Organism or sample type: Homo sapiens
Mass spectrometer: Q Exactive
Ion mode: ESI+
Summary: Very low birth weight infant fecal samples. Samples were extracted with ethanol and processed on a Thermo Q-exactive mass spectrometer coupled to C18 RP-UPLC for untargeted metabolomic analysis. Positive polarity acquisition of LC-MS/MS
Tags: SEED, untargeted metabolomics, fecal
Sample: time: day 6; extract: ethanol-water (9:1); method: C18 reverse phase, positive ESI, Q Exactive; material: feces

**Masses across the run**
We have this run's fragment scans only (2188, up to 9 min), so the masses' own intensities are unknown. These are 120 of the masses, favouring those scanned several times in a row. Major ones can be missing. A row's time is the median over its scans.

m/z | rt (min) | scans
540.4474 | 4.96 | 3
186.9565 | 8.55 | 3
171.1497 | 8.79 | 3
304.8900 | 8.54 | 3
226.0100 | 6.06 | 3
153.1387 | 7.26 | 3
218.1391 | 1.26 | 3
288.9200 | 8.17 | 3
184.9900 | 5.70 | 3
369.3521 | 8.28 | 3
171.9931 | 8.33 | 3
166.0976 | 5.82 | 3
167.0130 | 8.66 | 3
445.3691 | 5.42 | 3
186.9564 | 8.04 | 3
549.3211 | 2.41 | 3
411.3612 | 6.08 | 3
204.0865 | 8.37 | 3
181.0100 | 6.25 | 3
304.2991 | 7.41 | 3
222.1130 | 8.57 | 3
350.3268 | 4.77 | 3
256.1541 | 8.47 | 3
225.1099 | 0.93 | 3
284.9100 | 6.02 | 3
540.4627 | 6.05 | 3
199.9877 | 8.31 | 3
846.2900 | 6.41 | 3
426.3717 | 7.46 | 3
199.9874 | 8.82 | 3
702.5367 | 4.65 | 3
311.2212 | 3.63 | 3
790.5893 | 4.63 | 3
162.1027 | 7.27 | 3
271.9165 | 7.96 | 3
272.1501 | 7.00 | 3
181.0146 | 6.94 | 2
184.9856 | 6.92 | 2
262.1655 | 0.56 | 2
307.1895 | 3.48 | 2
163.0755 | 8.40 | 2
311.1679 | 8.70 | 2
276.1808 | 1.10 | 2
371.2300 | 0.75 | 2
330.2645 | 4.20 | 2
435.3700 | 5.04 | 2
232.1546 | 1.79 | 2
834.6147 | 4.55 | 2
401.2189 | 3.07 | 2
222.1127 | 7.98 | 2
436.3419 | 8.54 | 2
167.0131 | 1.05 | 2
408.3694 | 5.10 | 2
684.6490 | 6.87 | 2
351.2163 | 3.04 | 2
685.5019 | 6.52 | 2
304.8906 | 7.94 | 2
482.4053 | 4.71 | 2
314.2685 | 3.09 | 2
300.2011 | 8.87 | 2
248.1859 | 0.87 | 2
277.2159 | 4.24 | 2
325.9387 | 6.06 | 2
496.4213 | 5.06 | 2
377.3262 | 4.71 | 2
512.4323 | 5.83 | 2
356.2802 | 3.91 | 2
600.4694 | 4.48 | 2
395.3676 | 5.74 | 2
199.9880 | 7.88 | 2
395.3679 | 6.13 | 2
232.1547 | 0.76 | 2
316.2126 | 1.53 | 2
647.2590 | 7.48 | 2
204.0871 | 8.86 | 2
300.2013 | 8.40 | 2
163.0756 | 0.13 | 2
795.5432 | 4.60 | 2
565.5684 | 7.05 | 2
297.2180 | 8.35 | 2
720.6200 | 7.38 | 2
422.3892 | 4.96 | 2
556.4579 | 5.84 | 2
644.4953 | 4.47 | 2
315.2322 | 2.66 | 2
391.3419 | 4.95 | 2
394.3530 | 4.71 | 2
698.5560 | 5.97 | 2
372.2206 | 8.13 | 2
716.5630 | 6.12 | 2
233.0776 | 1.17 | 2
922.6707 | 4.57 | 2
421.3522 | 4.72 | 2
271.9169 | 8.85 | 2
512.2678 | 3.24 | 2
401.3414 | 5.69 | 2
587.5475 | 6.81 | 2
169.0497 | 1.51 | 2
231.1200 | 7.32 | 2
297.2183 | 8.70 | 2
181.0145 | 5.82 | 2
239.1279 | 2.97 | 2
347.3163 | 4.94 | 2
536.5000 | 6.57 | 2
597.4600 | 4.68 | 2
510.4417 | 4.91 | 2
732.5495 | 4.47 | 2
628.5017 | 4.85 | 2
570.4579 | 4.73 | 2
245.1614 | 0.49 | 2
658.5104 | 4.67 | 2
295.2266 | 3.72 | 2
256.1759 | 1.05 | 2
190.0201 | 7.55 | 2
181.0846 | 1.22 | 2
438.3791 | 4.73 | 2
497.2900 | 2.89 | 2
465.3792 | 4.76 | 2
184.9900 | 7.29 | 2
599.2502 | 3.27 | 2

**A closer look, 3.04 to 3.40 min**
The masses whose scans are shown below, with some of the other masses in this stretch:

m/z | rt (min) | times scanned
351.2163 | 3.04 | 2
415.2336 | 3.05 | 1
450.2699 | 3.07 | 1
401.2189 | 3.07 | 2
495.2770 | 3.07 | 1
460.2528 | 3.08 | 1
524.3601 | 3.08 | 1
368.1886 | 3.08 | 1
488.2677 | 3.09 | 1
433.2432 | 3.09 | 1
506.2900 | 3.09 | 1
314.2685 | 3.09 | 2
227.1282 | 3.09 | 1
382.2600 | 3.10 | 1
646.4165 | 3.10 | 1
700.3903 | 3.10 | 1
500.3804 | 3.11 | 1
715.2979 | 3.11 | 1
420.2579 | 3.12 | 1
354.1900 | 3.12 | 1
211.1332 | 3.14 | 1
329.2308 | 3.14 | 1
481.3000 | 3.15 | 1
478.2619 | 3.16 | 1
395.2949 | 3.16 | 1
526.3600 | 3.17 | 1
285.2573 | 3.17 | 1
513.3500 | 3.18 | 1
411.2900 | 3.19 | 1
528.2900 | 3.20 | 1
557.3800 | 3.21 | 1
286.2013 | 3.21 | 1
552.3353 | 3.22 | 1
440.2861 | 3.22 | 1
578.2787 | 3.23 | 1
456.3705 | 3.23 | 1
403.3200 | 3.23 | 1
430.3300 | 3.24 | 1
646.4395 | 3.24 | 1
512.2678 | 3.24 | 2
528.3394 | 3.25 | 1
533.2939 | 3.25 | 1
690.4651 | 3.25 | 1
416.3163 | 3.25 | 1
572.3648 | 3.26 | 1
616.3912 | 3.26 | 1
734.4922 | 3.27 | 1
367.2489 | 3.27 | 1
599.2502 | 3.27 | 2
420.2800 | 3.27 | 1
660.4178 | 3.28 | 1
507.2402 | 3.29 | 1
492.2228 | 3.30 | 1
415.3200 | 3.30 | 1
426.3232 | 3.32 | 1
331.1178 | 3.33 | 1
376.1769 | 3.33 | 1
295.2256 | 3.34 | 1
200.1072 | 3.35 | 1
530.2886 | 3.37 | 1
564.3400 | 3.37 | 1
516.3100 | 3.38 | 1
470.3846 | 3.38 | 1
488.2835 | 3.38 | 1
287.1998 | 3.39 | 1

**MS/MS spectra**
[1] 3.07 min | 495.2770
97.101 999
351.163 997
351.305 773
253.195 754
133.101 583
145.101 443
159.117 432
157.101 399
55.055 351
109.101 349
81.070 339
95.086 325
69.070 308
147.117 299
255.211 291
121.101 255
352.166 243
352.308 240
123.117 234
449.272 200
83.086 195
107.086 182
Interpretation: Losses from the precursor: CH2O2 to 449.272. Small ions: 159.117 C12H15+, 157.101 C12H13+, 147.117 C11H15+, 145.101 C11H13+, 133.101 C10H13+, 123.117 C9H15+, 121.101 C9H13+, 109.101 C8H13+, 107.086 C8H11+, 97.101 C7H13+, 95.086 C7H11+, 83.086 C6H11+, 81.070 C6H9+, 69.070 C5H9+, 55.055 C4H7+. Ranked ion formulas (unconfirmed): C27H43O6S+ 0.31. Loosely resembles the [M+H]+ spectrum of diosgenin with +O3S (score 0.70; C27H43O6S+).

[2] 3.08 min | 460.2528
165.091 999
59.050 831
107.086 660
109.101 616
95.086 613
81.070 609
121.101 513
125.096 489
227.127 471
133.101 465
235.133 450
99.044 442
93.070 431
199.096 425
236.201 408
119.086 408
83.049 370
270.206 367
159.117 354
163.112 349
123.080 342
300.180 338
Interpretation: Best ion formula, uncertain: C22H38NO9+. A better scan would help confirm this.
Fragment ions: 300.180 C15H26NO5+; 270.206 C15H28NO3+; 236.201 C15H26NO+; 235.133 C14H19O3+; 227.127 C12H19O4+; 199.096 C10H15O4+; 165.091 C10H13O2+; 163.112 C11H15O+; 159.117 C12H15+; 133.101 C10H13+; 125.096 C8H13O+; 123.080 C8H11O+; 121.101 C9H13+; 119.086 C9H11+; 109.101 C8H13+; 107.086 C8H11+; 99.044 C5H7O2+; 95.086 C7H11+; 93.070 C7H9+; 83.049 C5H7O+; 81.070 C6H9+; 59.050 C3H7O+

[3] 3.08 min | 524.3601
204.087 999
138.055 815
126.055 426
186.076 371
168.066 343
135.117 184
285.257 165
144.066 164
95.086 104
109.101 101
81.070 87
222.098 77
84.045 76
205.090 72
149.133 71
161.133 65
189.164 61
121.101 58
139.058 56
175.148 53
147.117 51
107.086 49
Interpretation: Likely formula C29H49NO7 ([M+H]+, ion C29H50NO7+).
Fragment ions: 285.257 C21H33+; 222.098 C8H16NO6+; 204.087 C8H14NO5+; 189.164 C14H21+; 186.076 C8H12NO4+; 175.148 C13H19+; 168.066 C8H10NO3+; 161.133 C12H17+; 149.133 C11H17+; 147.117 C11H15+; 144.066 C6H10NO3+; 138.055 C7H8NO2+; 135.117 C10H15+; 126.055 C6H8NO2+; 121.101 C9H13+; 109.101 C8H13+; 107.086 C8H11+; 95.086 C7H11+; 84.045 C4H6NO+; 81.070 C6H9+
Chance of each structure for C29H49NO7 [M+H]+: CC(=O)NC1C(OC(C)C2CCC3C4CCC5CC(O)CCC5(C)C4CCC23C)OC(CO)C(O)C1O (in silico): 0.08; CC(=O)NC1C(OC2CCC3(C)C(CCC4C3CCC3(C)C(C(C)O)CCC43)C2)OC(CO)C(O)C1O (in silico): 0.08; none of these: 0.84

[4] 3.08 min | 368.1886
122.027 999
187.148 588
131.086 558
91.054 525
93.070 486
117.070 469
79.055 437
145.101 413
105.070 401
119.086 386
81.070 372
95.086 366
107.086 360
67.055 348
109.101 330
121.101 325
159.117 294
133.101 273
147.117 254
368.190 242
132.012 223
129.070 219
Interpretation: Likely formula C19H29NO4S ([M+H]+, ion C19H30NO4S+).
Fragment ions: 368.190 C19H30NO4S+ (precursor); 187.148 C14H19+; 159.117 C12H15+; 147.117 C11H15+; 145.101 C11H13+; 133.101 C10H13+; 132.012 C4H6NO2S+; 131.086 C10H11+; 129.070 C10H9+; 122.027 C3H8NO2S+; 121.101 C9H13+; 119.086 C9H11+; 117.070 C9H9+; 109.101 C8H13+; 107.086 C8H11+; 105.070 C8H9+; 95.086 C7H11+; 93.070 C7H9+; 91.054 C7H7+; 81.070 C6H9+; 79.055 C6H7+; 67.055 C5H7+

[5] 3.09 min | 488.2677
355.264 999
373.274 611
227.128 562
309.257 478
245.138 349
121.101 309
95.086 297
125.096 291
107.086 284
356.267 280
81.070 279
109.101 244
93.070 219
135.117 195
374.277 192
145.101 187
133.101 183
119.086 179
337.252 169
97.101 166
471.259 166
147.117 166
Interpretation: Likely formula C24H38O7S ([M+NH4]+, ion C24H42NO7S+). Class: Steroids and steroid derivatives.
Fragment ions: 309.257 C23H33+; 227.128 C12H19O4+; 147.117 C11H15+; 145.101 C11H13+; 135.117 C10H15+; 133.101 C10H13+; 125.096 C8H13O+; 121.101 C9H13+; 119.086 C9H11+; 109.101 C8H13+; 107.086 C8H11+; 97.101 C7H13+; 95.086 C7H11+; 93.070 C7H9+; 81.070 C6H9+
Chance of each structure for C24H38O7S [M+NH4]+: CC(CCC(=O)O)C1CCC2C3CCC4CC(OS(=O)(=O)O)CCC4(C)C3CC(=O)C12C (in silico): 0.13; none of these: 0.87

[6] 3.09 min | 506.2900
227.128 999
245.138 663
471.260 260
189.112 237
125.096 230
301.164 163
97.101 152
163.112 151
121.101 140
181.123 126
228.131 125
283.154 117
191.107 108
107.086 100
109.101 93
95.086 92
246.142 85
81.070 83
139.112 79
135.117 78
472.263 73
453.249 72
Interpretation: Small ions: 135.117 C10H15+, 121.101 C9H13+, 109.101 C8H13+, 107.086 C8H11+, 97.101 C7H13+, 95.086 C7H11+, 81.070 C6H9+.

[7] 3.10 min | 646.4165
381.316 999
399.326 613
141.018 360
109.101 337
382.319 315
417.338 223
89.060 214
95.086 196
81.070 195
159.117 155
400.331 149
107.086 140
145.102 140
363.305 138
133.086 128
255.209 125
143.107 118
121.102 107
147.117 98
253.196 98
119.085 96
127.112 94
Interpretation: Likely formula C33H56O11 ([M+NH4]+, ion C33H60NO11+). Class: Steroids and steroid derivatives.
Fragment ions: 417.338 C27H45O3+; 255.209 C19H27+; 253.196 C19H25+; 159.117 C12H15+; 147.117 C11H15+; 145.102 C11H13+; 143.107 C8H15O2+; 141.018 C6H5O4+; 133.086 C6H13O3+; 127.112 C8H15O+; 121.102 C9H13+; 119.085 C9H11+; 109.101 C8H13+; 107.086 C8H11+; 95.086 C7H11+; 89.060 C4H9O2+; 81.070 C6H9+

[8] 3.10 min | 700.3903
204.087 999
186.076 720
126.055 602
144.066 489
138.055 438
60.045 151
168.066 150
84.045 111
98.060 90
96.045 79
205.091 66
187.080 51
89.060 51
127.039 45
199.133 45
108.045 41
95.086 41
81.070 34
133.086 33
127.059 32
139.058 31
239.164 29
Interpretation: Best ion formula, uncertain: C35H58NO13+.
Fragment ions: 204.087 C8H14NO5+; 199.133 C11H19O3+; 186.076 C8H12NO4+; 168.066 C8H10NO3+; 144.066 C6H10NO3+; 138.055 C7H8NO2+; 127.039 C6H7O3+; 126.055 C6H8NO2+; 108.045 C6H6NO+; 98.060 C5H8NO+; 96.045 C5H6NO+; 95.086 C7H11+; 89.060 C4H9O2+; 84.045 C4H6NO+; 60.045 C2H6NO+

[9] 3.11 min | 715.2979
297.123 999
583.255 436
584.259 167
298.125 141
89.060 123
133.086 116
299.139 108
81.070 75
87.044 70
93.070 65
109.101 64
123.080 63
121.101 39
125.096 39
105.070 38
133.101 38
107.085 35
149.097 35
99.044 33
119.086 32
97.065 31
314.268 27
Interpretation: Likely formula C38H42N4O10 ([M+H]+, ion C38H43N4O10+). Class: Tetrapyrroles and derivatives.
Fragment ions: 583.255 C33H35N4O6+; 299.139 C17H19N2O3+; 297.123 C17H17N2O3+; 123.080 C8H11O+; 109.101 C8H13+; 93.070 C7H9+; 87.044 C4H7O2+; 81.070 C6H9+

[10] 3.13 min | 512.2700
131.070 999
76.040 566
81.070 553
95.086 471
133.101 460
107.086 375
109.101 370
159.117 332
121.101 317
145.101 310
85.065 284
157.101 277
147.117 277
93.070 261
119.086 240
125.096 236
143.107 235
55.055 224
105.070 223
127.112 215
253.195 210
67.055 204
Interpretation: Best ion formula, uncertain: C26H42NO7S+. A better scan would help confirm this.
Fragment ions: 253.195 C19H25+; 159.117 C12H15+; 157.101 C12H13+; 147.117 C11H15+; 145.101 C11H13+; 143.107 C8H15O2+; 133.101 C10H13+; 131.070 C6H11O3+; 127.112 C8H15O+; 125.096 C8H13O+; 121.101 C9H13+; 119.086 C9H11+; 109.101 C8H13+; 107.086 C8H11+; 105.070 C8H9+; 95.086 C7H11+; 93.070 C7H9+; 85.065 C5H9O+; 81.070 C6H9+; 76.040 C2H6NO2+; 67.055 C5H7+; 55.055 C4H7+
Chance of each structure: CC(CCC(=O)NCC(=O)O)C1CCC2C3CC=C4CC(OS(=O)(=O)O)CCC4(C)C3CCC12C as [M+H]+: 0.17; CC(CCC(=O)NCC(=O)O)C1CCC2C3C(O)CC4CC(OS(=O)(=O)O)CCC4(C)C3CCC12C as [M+H-H2O]+: 0.03; none of these: 0.80

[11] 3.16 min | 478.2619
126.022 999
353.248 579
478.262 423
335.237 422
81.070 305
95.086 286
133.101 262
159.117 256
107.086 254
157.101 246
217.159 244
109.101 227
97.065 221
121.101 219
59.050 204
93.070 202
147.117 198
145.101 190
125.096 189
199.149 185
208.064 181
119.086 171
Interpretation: Level 3: related to the [M+H-2H2O]+ ion of (((7a,12b)-7,12-dihydroxy-24-oxocholan-24-yl)amino)ethanesulfonic acid, CC(CCC(=O)NCCS(=O)(=O)O)C1CCC2C3C(O)CC4CCCCC4(C)C3CC(O)C12C, with +O -H2 (+13.9793 Da). Ion formula C26H40NO5S+. The formula is firmer than the structure.
Fragment ions: 478.262 C26H40NO5S+ (precursor); 353.248 C24H33O2+; 335.237 C24H31O+; 208.064 C7H14NO4S+; 199.149 C15H19+; 159.117 C12H15+; 157.101 C12H13+; 147.117 C11H15+; 145.101 C11H13+; 133.101 C10H13+; 126.022 C2H8NO3S+; 121.101 C9H13+; 119.086 C9H11+; 109.101 C8H13+; 107.086 C8H11+; 97.065 C6H9O+; 95.086 C7H11+; 93.070 C7H9+; 81.070 C6H9+

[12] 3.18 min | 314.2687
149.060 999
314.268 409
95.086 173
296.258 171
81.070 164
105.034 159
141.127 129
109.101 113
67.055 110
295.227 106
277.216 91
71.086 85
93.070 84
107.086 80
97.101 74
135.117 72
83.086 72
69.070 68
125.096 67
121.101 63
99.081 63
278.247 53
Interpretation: Ion formula C18H36NO3+; adduct and structure open.

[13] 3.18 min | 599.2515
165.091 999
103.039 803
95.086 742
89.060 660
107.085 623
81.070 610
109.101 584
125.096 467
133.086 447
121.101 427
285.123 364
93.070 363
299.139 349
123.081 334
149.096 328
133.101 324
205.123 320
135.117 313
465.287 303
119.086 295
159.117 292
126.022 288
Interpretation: Best ion formula, uncertain: C33H35N4O7+. A better scan would help confirm this.
Fragment ions: 299.139 C17H19N2O3+; 285.123 C16H17N2O3+; 205.123 C13H17O2+; 165.091 C10H13O2+; 159.117 C12H15+; 149.096 C10H13O+; 135.117 C10H15+; 133.101 C10H13+; 125.096 C8H13O+; 123.081 C8H11O+; 121.101 C9H13+; 119.086 C9H11+; 109.101 C8H13+; 107.085 C8H11+; 103.039 C4H7O3+; 95.086 C7H11+; 93.070 C7H9+; 81.070 C6H9+
Chance of each structure for C33H34N4O7 [M+H]+: C=CC1=C(C)C(=Cc2[nH]c(C(=O)c3[nH]c(C=C4NC(=O)C(C)=C4C=C)c(C)c3CCC(=O)O)c(CCC(=O)O)c2C)NC1=O: 0.18; none of these: 0.82

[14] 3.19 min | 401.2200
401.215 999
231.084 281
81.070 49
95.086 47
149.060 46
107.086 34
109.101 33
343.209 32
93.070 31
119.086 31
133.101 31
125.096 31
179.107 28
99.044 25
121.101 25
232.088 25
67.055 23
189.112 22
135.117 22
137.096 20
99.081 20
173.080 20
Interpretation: Small ions: 135.117 C10H15+, 133.101 C10H13+, 121.101 C9H13+, 119.086 C9H11+, 109.101 C8H13+, 107.086 C8H11+, 95.086 C7H11+, 93.070 C7H9+, 81.070 C6H9+, 67.055 C5H7+.

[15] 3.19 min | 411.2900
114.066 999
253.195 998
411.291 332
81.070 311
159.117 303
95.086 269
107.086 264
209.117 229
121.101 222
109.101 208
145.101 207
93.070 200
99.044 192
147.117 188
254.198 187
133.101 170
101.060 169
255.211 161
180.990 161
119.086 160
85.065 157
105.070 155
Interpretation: Ion formula C27H39O3+; adduct and structure open. Class: Steroids and steroid derivatives.
Fragment ions: 411.291 C27H39O3+ (precursor); 255.211 C19H27+; 253.195 C19H25+; 209.117 C12H17O3+; 159.117 C12H15+; 147.117 C11H15+; 145.101 C11H13+; 133.101 C10H13+; 121.101 C9H13+; 119.086 C9H11+; 109.101 C8H13+; 107.086 C8H11+; 105.070 C8H9+; 101.060 C5H9O2+; 99.044 C5H7O2+; 95.086 C7H11+; 93.070 C7H9+; 85.065 C5H9O+; 81.070 C6H9+

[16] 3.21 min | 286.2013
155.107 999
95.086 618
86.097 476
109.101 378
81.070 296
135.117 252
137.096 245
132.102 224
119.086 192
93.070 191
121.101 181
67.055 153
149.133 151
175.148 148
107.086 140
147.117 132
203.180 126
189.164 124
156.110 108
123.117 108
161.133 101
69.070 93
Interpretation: Ion formula C15H28NO4+; adduct and structure open. Class: Carboxylic acids and derivatives.
Fragment ions: 189.164 C14H21+; 175.148 C13H19+; 161.133 C12H17+; 155.107 C9H15O2+; 149.133 C11H17+; 147.117 C11H15+; 137.096 C9H13O+; 135.117 C10H15+; 132.102 C6H14NO2+; 123.117 C9H15+; 121.101 C9H13+; 119.086 C9H11+; 109.101 C8H13+; 107.086 C8H11+; 95.086 C7H11+; 93.070 C7H9+; 86.097 C5H12N+; 81.070 C6H9+; 69.070 C5H9+; 67.055 C5H7+

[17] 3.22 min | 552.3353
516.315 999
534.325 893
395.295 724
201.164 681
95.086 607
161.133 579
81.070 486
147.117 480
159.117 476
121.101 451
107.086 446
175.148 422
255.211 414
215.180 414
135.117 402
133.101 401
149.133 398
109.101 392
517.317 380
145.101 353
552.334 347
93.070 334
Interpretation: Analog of Cys-UDCA (CC(CCC(=O)NC(CS)C(=O)O)C1CCC2C3C(O)CC4CC(O)CCC4(C)C3CCC12C); mass difference +56.0262, +C3H4O. That gives C30H49NO6S ([M+H]+). The link is tentative.
Fragment ions: 552.334 C30H50NO6S+ (precursor); 516.315 C30H46NO4S+; 395.295 C27H39O2+; 255.211 C19H27+; 215.180 C16H23+; 201.164 C15H21+; 175.148 C13H19+; 161.133 C12H17+; 159.117 C12H15+; 149.133 C11H17+; 147.117 C11H15+; 145.101 C11H13+; 135.117 C10H15+; 133.101 C10H13+; 121.101 C9H13+; 109.101 C8H13+; 107.086 C8H11+; 95.086 C7H11+; 93.070 C7H9+; 81.070 C6H9+

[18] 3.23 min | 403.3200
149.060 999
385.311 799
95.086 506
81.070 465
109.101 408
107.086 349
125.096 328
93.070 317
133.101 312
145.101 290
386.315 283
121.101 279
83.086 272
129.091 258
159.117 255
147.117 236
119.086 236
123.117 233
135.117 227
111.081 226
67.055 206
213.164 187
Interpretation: Ion formula C26H43O3+; adduct and structure open.
Fragment ions: 385.311 C26H41O2+; 213.164 C16H21+; 159.117 C12H15+; 149.060 C9H9O2+; 147.117 C11H15+; 145.101 C11H13+; 135.117 C10H15+; 133.101 C10H13+; 129.091 C7H13O2+; 125.096 C8H13O+; 123.117 C9H15+; 121.101 C9H13+; 119.086 C9H11+; 111.081 C7H11O+; 109.101 C8H13+; 107.086 C8H11+; 95.086 C7H11+; 93.070 C7H9+; 83.086 C6H11+; 81.070 C6H9+; 67.055 C5H7+

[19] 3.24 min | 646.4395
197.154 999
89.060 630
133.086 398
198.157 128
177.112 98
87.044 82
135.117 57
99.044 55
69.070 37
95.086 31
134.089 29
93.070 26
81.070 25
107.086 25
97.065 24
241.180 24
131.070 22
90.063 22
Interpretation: Likely formula C30H60O13 ([M+NH4]+, ion C30H64NO13+).
Fragment ions: 197.154 C12H21O2+; 177.112 C8H17O4+; 135.117 C10H15+; 133.086 C6H13O3+; 99.044 C5H7O2+; 89.060 C4H9O2+; 87.044 C4H7O2+
Chance of each structure for C30H60O13 [M+NH4]+: O=C(CCCCCCCCCO)OCCOCCOCCOCCOCCOCCOCCOCCOCCOCCO (in silico): 0.12; none of these: 0.88

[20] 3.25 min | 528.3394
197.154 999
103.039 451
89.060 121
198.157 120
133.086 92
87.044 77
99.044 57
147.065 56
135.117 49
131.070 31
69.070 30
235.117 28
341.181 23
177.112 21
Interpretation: Likely formula C24H46O11 ([M+NH4]+, ion C24H50NO11+).
Fragment ions: 197.154 C12H21O2+; 147.065 C6H11O4+; 135.117 C10H15+; 133.086 C6H13O3+; 103.039 C4H7O3+; 99.044 C5H7O2+; 89.060 C4H9O2+; 87.044 C4H7O2+

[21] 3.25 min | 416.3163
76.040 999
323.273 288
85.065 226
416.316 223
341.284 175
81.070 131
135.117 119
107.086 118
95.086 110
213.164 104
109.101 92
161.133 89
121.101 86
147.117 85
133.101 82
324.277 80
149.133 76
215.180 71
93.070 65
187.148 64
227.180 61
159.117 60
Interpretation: Ion formula C26H42NO3+; adduct and structure open. Class: Steroids and steroid derivatives.
Fragment ions: 416.316 C26H42NO3+ (precursor); 341.284 C24H37O+; 323.273 C24H35+; 227.180 C17H23+; 215.180 C16H23+; 213.164 C16H21+; 187.148 C14H19+; 161.133 C12H17+; 159.117 C12H15+; 149.133 C11H17+; 147.117 C11H15+; 135.117 C10H15+; 133.101 C10H13+; 121.101 C9H13+; 109.101 C8H13+; 107.086 C8H11+; 95.086 C7H11+; 93.070 C7H9+; 85.065 C5H9O+; 81.070 C6H9+; 76.040 C2H6NO2+

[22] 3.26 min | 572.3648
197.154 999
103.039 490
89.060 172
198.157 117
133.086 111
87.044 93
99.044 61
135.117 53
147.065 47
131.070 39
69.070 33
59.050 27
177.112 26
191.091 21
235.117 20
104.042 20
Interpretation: Likely formula C26H50O12 ([M+NH4]+, ion C26H54NO12+).
Fragment ions: 197.154 C12H21O2+; 147.065 C6H11O4+; 135.117 C10H15+; 133.086 C6H13O3+; 103.039 C4H7O3+; 99.044 C5H7O2+; 89.060 C4H9O2+; 87.044 C4H7O2+

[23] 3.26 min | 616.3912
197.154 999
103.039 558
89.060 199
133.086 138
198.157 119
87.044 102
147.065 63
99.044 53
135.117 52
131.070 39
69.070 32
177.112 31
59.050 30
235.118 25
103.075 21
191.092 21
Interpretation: Likely formula C28H54O13 ([M+NH4]+, ion C28H58NO13+).
Fragment ions: 197.154 C12H21O2+; 147.065 C6H11O4+; 135.117 C10H15+; 133.086 C6H13O3+; 103.039 C4H7O3+; 99.044 C5H7O2+; 89.060 C4H9O2+; 87.044 C4H7O2+

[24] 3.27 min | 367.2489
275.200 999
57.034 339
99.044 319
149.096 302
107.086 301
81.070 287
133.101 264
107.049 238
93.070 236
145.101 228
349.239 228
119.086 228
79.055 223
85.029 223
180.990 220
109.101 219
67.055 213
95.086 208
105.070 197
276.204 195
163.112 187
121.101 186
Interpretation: Level 3: related to MG 18:3, with +O -H2 (+13.9793 Da). Likely C21H34O5, observed as [M+H]+. The formula is firmer than the structure.
Fragment ions: 275.200 C18H27O2+; 163.112 C11H15O+; 149.096 C10H13O+; 145.101 C11H13+; 133.101 C10H13+; 121.101 C9H13+; 119.086 C9H11+; 109.101 C8H13+; 107.086 C8H11+; 107.049 C7H7O+; 105.070 C8H9+; 99.044 C5H7O2+; 95.086 C7H11+; 93.070 C7H9+; 85.029 C4H5O2+; 81.070 C6H9+; 79.055 C6H7+; 67.055 C5H7+; 57.034 C3H5O+

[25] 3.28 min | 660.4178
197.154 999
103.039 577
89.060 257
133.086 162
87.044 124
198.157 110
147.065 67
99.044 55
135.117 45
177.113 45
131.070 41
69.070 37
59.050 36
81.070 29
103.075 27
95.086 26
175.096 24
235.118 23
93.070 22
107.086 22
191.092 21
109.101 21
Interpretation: Likely formula C30H58O14 ([M+NH4]+, ion C30H62NO14+).
Fragment ions: 197.154 C12H21O2+; 177.113 C8H17O4+; 147.065 C6H11O4+; 135.117 C10H15+; 133.086 C6H13O3+; 131.070 C6H11O3+; 103.039 C4H7O3+; 99.044 C5H7O2+; 89.060 C4H9O2+; 87.044 C4H7O2+

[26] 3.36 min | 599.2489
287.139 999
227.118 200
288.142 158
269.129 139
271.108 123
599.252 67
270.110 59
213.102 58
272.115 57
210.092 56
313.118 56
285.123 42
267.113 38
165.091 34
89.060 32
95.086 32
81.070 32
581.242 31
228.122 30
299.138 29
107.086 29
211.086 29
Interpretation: Likely formula C33H34N4O7 ([M+H]+, ion C33H35N4O7+).
Fragment ions: 599.252 C33H35N4O7+ (precursor); 313.118 C17H17N2O4+; 287.139 C16H19N2O3+; 285.123 C16H17N2O3+; 272.115 C12H18NO6+; 271.108 C15H15N2O3+; 269.129 C16H17N2O2+; 227.118 C14H15N2O+; 213.102 C13H13N2O+; 210.092 C14H12NO+
Chance of each structure for C33H34N4O7 [M+H]+: C=CC1=C(C)C(=Cc2[nH]c(C(=O)c3[nH]c(C=C4NC(=O)C(C)=C4C=C)c(C)c3CCC(=O)O)c(CCC(=O)O)c2C)NC1=O: 0.33; none of these: 0.67

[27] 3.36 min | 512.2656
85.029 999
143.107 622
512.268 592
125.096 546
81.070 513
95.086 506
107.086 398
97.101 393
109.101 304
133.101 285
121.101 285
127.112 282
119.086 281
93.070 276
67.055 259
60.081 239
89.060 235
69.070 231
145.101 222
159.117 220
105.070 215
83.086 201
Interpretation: Small ions: 159.117 C12H15+, 145.101 C11H13+, 133.101 C10H13+, 121.101 C9H13+, 119.086 C9H11+, 109.101 C8H13+, 107.086 C8H11+, 105.070 C8H9+, 97.101 C7H13+, 95.086 C7H11+, 93.070 C7H9+, 89.060 C4H9O2+, 85.029 C4H5O2+, 83.086 C6H11+, 81.070 C6H9+, 69.070 C5H9+, 67.055 C5H7+, 60.081 C3H10N+. Ranked ion formulas (unconfirmed): C29H38NO7+ 0.34.

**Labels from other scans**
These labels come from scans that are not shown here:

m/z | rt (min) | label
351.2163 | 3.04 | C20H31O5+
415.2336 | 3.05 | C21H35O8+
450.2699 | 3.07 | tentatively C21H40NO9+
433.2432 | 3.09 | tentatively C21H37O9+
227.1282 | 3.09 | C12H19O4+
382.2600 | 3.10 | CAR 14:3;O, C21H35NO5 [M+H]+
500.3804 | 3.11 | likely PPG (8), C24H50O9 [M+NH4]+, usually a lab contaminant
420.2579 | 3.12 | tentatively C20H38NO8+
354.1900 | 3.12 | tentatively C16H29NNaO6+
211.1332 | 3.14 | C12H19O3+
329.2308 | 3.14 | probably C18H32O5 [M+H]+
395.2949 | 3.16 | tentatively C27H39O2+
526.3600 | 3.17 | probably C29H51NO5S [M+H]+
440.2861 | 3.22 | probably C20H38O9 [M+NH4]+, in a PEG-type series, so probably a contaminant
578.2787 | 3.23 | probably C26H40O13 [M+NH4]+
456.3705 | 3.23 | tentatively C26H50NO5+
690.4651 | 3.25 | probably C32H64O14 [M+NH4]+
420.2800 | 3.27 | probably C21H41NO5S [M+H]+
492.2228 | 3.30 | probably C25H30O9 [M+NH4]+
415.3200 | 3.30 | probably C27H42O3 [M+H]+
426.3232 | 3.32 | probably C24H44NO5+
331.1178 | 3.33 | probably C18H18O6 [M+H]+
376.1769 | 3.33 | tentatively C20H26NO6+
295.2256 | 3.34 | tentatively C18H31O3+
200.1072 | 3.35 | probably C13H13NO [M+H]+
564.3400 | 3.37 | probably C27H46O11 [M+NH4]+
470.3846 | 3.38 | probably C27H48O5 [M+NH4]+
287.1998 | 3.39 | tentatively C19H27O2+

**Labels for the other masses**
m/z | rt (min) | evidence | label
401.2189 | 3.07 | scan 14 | unassigned
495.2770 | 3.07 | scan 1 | unassigned
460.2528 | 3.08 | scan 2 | tentatively C22H38NO9+
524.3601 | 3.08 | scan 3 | probably C29H49NO7 [M+H]+
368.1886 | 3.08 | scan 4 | probably C19H29NO4S [M+H]+
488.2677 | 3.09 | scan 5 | probably C24H38O7S [M+NH4]+
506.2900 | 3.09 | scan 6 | unassigned
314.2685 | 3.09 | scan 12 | probably C18H36NO3+
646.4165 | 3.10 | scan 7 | probably C33H56O11 [M+NH4]+
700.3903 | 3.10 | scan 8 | tentatively C35H58NO13+
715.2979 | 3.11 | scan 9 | probably C38H42N4O10 [M+H]+
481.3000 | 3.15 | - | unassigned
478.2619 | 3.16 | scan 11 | C26H40NO5S+
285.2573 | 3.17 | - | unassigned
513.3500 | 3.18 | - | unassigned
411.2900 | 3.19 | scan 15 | C27H39O3+
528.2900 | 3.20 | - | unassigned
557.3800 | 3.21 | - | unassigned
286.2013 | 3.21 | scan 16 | C15H28NO4+
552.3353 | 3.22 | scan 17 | probably C30H49NO6S [M+H]+
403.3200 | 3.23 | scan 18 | C26H43O3+
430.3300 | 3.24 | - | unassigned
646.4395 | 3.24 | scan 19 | probably C30H60O13 [M+NH4]+
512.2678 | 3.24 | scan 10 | tentatively C26H42NO7S+
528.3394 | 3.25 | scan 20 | probably C24H46O11 [M+NH4]+, in a PEG-type series, so probably a contaminant
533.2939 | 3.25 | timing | probably [M+Na]+ of the molecule that gives 528.3394 (C24H46O11), in a PEG-type series, so probably a contaminant
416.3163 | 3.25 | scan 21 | C26H42NO3+
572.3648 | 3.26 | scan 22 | probably C26H50O12 [M+NH4]+, in a PEG-type series, so probably a contaminant
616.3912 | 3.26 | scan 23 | probably C28H54O13 [M+NH4]+, in a PEG-type series, so probably a contaminant
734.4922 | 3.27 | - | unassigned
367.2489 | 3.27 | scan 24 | probably C21H34O5 [M+H]+
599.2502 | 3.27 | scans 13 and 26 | probably C33H34N4O7 [M+H]+
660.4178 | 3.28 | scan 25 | probably C30H58O14 [M+NH4]+, in a PEG-type series, so probably a contaminant
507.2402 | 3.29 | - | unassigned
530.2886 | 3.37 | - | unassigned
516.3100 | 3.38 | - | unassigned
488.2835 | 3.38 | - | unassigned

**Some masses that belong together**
- At 3.25 min, 2 masses probably come from one molecule, C24H46O11, in a PEG-type series, so probably a contaminant: 528.3394 [M+NH4]+ and 533.2939 [M+Na]+.